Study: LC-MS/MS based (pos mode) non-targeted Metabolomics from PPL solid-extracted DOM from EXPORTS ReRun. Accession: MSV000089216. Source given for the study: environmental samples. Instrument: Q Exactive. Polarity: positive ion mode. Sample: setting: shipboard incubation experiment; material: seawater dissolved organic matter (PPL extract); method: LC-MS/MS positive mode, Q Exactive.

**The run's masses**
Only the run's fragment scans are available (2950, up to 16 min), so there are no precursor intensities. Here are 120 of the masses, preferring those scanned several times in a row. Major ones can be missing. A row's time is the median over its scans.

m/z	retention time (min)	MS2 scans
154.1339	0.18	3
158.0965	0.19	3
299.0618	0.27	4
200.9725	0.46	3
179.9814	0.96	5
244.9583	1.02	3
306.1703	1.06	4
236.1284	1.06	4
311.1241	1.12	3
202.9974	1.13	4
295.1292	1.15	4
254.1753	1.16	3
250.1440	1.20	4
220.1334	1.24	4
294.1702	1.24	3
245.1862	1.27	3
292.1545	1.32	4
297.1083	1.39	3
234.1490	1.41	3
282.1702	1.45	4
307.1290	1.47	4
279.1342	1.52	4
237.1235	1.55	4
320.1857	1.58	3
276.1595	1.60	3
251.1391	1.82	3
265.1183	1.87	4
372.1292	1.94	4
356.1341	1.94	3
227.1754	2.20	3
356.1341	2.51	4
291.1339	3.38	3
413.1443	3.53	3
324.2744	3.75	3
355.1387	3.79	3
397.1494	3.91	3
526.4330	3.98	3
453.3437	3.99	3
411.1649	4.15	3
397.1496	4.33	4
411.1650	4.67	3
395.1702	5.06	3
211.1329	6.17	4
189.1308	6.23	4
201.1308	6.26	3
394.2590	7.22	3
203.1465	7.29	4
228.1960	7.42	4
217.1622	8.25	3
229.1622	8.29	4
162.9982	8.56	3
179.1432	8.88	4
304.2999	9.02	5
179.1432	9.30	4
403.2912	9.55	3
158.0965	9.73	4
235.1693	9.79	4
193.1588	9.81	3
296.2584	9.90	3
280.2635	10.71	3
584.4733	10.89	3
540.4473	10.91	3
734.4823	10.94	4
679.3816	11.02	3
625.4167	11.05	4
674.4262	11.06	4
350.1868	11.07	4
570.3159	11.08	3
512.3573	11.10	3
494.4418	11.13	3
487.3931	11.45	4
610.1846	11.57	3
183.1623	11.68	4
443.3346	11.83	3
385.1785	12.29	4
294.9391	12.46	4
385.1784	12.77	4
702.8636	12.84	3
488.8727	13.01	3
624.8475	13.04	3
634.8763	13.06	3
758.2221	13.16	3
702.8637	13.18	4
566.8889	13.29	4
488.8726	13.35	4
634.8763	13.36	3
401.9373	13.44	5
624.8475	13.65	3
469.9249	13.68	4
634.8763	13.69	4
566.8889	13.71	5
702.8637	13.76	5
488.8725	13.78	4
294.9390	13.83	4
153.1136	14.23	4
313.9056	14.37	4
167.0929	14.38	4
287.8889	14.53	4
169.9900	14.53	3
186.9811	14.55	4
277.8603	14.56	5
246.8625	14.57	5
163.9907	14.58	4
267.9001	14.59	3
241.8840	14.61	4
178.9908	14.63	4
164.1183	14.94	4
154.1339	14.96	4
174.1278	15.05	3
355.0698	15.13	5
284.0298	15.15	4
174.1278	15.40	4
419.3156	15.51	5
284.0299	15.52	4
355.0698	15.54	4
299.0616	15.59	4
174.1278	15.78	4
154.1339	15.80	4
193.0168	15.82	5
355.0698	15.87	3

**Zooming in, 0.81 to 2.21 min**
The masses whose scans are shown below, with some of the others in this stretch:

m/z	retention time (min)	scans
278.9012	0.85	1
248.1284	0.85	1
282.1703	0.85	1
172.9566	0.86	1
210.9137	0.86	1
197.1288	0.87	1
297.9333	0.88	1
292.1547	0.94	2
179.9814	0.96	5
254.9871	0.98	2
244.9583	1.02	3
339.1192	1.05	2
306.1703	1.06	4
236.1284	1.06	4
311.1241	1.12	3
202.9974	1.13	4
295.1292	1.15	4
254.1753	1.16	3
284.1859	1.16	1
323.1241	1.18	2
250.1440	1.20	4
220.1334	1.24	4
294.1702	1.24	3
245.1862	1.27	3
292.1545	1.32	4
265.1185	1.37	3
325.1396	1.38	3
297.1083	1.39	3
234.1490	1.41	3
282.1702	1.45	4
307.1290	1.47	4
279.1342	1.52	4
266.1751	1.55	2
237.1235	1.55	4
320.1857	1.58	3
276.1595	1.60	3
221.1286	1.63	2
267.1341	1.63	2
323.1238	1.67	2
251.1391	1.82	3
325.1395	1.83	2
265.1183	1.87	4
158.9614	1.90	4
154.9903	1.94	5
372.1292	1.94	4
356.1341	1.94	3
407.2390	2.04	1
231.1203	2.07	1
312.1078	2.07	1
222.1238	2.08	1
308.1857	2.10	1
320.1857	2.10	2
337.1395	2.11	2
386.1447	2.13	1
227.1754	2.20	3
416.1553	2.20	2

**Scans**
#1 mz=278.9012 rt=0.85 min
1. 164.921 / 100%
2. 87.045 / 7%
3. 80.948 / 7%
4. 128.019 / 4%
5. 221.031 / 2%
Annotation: Reads as inorganic or metal-containing ion. A better scan would help confirm this.

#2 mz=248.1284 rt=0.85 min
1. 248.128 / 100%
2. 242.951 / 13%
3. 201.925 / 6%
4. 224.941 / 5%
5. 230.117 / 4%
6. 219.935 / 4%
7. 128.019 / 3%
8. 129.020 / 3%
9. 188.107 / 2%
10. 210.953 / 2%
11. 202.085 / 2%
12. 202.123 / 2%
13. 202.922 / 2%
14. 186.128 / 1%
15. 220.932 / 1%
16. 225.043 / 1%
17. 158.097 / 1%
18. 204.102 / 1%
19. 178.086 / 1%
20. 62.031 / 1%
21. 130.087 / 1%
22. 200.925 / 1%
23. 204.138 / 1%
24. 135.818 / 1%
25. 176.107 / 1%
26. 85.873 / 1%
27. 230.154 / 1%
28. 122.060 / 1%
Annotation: Mass differences fit CH2O2 to 202.123, C2H4O2 to 188.107. Tentative composition C14H18NO3+. This ion alone may not settle the call.

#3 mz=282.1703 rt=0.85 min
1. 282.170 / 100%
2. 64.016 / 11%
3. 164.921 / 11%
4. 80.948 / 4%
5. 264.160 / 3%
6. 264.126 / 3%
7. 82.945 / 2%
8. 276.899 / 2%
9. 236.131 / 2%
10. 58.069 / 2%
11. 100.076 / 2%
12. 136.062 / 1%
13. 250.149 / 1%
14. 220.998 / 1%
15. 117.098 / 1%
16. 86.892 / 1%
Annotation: Mass differences fit H2O to 264.160. The ion is C15H24NO4+.

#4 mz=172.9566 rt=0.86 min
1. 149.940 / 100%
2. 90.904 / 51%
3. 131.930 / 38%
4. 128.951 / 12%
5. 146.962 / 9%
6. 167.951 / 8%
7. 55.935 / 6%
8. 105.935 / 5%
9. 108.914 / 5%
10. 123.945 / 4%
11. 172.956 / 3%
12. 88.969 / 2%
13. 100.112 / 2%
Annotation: Reads as inorganic or metal-containing ion.

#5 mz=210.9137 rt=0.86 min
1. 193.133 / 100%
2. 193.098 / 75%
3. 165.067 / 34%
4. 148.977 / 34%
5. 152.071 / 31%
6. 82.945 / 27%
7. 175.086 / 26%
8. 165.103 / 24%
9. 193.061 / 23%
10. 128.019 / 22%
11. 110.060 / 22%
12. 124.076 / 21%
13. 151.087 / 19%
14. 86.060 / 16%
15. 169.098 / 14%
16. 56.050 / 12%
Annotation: Unassigned.

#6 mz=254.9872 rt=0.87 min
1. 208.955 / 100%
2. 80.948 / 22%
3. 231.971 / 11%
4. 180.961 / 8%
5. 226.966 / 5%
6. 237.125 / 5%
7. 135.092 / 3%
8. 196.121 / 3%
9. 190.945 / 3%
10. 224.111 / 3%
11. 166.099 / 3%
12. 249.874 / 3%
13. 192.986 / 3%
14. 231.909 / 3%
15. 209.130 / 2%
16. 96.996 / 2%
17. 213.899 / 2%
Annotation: Reads as inorganic or metal-containing ion.

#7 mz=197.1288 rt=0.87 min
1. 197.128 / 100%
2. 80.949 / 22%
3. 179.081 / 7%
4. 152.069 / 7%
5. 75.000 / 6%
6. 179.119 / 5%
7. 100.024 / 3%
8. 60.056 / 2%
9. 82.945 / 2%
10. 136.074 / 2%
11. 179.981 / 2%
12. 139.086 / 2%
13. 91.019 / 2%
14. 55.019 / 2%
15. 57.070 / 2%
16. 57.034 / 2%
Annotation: Mass differences fit H2O to 179.119. Tentative composition C10H17N2O2+. A better scan would help confirm this.

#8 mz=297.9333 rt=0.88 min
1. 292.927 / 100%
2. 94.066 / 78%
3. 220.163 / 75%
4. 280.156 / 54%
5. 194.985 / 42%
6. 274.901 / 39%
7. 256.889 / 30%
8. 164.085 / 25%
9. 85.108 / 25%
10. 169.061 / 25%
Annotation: Reads as inorganic or metal-containing ion. A better scan would help confirm this.

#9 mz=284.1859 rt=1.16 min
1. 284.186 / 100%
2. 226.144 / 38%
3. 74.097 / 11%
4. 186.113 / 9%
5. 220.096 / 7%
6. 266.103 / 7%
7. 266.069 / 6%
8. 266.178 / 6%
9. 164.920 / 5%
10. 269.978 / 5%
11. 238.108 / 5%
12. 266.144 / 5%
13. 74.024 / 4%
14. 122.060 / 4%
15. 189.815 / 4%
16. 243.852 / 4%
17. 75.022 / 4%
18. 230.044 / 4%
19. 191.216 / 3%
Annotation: The ion is C15H26NO4+.

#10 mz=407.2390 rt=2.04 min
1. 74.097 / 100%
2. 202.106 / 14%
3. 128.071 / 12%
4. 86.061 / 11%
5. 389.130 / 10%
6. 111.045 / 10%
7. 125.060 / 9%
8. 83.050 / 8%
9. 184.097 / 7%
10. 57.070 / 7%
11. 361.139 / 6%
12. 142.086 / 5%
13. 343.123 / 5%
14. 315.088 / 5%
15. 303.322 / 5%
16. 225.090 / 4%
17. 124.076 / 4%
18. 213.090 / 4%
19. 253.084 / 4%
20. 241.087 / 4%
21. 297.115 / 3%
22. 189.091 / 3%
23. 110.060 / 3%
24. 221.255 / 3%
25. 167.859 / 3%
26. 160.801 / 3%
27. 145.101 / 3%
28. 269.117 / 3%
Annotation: Tentative composition C18H35N2O8+. This ion alone may not settle the call.

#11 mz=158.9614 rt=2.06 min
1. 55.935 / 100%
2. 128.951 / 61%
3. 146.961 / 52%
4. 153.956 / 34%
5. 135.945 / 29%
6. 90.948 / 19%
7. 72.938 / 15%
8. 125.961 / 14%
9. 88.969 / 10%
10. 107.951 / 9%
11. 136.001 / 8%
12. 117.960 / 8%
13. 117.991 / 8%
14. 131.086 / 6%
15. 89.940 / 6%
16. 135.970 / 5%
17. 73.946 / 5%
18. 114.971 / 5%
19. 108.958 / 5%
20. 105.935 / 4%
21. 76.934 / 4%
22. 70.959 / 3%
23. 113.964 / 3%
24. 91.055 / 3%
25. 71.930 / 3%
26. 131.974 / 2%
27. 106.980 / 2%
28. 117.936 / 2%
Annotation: Reads as salt cluster ion.

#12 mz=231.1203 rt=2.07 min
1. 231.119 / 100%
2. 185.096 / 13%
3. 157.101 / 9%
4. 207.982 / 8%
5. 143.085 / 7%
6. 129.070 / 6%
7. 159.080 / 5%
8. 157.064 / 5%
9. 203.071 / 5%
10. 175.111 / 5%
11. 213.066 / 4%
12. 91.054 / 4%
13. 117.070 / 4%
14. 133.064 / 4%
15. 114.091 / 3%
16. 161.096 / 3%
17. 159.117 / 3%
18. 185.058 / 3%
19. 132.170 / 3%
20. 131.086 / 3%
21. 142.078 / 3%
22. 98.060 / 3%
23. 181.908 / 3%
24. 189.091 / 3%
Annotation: By mass alone: 131.086 C10H11+, 129.070 C10H9+, 117.070 C9H9+, 98.060 C5H8NO+, 91.054 C7H7+. Possible markers: 91.054 (benzyl or tropylium).

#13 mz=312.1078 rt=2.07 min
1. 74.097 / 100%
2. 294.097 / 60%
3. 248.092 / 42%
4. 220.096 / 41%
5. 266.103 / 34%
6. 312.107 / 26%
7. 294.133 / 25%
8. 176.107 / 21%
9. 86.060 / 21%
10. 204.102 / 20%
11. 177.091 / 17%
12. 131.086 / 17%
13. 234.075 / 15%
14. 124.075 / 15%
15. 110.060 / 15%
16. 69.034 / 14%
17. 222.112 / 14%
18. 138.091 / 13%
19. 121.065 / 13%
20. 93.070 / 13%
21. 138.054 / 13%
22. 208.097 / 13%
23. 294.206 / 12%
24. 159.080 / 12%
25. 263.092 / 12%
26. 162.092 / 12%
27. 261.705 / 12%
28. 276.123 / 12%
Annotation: Mass differences fit H2O to 294.097, CH2O2 to 266.103, CH2O2 + H2O to 248.092. C14H18NO7+; most likely C14H17NO7 as [M+H]+. No structure assigned.

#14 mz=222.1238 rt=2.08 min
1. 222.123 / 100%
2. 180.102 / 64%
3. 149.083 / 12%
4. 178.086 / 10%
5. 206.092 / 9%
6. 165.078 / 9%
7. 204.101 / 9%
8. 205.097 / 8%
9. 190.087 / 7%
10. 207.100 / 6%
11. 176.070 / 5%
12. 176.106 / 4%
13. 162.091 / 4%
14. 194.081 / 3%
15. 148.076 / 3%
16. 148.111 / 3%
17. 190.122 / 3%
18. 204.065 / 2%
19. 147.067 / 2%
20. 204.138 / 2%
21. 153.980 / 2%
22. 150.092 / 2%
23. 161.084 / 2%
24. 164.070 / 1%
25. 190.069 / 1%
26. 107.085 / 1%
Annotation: Mass differences fit NH3 to 205.097. Ranked ion formulas (unconfirmed): C11H16N3O2+, score 0.59.

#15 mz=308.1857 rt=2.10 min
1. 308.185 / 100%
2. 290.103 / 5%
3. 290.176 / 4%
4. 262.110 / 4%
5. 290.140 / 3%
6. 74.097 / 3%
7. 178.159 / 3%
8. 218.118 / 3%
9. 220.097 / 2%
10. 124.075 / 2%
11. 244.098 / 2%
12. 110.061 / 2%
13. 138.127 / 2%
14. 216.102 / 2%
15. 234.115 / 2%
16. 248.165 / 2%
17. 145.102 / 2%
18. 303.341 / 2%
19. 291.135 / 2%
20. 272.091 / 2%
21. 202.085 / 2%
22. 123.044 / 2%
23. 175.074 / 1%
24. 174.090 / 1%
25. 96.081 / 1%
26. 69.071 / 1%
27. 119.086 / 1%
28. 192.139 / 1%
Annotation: Mass differences fit H2O to 290.176, C2H4O2 to 248.165. Tentative composition C17H26NO4+.

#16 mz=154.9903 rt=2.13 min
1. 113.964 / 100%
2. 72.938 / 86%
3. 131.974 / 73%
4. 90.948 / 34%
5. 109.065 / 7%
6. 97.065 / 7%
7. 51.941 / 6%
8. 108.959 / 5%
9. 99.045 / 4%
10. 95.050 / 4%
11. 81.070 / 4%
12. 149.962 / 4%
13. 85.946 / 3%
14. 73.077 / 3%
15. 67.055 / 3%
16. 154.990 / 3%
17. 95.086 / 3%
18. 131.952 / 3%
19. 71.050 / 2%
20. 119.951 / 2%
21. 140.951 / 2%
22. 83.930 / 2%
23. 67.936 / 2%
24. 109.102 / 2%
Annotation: Reads as inorganic or metal-containing ion.

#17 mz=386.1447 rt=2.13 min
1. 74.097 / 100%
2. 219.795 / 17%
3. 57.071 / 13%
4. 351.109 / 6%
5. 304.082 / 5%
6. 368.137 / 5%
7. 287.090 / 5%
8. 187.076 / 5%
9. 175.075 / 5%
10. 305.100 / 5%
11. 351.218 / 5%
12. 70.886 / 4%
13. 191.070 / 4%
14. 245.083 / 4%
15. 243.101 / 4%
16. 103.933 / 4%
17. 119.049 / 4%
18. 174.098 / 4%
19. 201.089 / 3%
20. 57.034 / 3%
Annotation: Tentative composition C17H24NO9+. This ion alone may not settle the call.

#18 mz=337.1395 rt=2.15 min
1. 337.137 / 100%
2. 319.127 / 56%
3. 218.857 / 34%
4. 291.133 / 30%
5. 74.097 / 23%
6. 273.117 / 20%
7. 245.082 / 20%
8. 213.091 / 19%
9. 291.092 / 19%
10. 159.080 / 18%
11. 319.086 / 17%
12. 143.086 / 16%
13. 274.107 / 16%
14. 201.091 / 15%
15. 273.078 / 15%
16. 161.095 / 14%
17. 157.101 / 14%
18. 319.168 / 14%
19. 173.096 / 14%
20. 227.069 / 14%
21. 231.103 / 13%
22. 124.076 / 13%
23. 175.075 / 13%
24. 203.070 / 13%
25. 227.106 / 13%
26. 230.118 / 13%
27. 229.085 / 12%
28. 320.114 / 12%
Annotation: Mass differences fit NH3 to 320.114. By mass alone: 143.086 C11H11+, 124.076 C7H10NO+, 74.097 C4H12N+.

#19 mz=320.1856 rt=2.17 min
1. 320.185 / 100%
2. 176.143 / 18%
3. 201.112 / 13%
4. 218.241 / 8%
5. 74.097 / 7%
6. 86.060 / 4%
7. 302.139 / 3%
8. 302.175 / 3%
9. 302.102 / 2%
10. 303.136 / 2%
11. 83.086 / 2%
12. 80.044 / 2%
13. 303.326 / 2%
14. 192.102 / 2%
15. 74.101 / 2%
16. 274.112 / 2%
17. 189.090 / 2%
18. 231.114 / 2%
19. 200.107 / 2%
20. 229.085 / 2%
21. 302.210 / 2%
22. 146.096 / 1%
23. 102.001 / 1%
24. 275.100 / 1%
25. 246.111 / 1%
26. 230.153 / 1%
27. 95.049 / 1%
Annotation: Mass differences fit H2O to 302.175. Tentative composition C18H26NO4+.

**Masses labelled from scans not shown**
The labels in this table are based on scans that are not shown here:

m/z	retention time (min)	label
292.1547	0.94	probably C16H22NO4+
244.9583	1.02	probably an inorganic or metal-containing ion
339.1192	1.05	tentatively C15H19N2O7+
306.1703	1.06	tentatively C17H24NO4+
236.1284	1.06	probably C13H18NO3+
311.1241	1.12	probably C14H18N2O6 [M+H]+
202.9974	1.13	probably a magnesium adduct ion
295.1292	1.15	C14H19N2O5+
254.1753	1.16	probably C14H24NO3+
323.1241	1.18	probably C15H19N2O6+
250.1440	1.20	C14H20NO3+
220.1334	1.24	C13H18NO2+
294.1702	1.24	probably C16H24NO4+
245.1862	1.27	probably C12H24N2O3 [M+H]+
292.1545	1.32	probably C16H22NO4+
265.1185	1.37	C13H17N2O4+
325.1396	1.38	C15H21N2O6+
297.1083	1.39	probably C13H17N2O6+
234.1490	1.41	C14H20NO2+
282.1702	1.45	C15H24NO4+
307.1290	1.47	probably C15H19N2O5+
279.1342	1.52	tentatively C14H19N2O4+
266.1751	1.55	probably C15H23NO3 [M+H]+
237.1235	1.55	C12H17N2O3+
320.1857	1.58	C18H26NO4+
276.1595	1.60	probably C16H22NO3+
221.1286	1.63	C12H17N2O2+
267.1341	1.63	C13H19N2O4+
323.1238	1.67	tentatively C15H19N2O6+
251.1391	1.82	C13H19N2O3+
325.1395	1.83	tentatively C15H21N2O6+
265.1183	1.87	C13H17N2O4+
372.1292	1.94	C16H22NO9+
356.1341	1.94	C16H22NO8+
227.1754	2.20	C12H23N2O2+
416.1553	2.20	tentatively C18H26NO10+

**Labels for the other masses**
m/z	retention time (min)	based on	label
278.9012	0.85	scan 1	probably an inorganic or metal-containing ion
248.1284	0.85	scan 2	tentatively C14H18NO3+
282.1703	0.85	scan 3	probably C15H24NO4+
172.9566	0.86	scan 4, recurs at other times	probably an inorganic or metal-containing ion (perhaps background, or a peak's tail)
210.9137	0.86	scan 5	no label
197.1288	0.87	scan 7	tentatively C10H17N2O2+
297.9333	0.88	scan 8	probably an inorganic or metal-containing ion
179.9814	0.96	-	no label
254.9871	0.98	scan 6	probably an inorganic or metal-containing ion
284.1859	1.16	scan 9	C15H26NO4+
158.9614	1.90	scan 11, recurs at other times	probably a salt cluster ion (perhaps background, or a peak's tail)
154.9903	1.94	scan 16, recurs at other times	probably an inorganic or metal-containing ion (perhaps background, or a peak's tail)
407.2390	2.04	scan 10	tentatively C18H35N2O8+
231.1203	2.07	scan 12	no label
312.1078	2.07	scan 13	probably C14H17NO7 [M+H]+
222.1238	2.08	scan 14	no label
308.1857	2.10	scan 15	tentatively C17H26NO4+
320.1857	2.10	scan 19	tentatively C18H26NO4+
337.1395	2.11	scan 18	no label
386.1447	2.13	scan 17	tentatively C17H24NO9+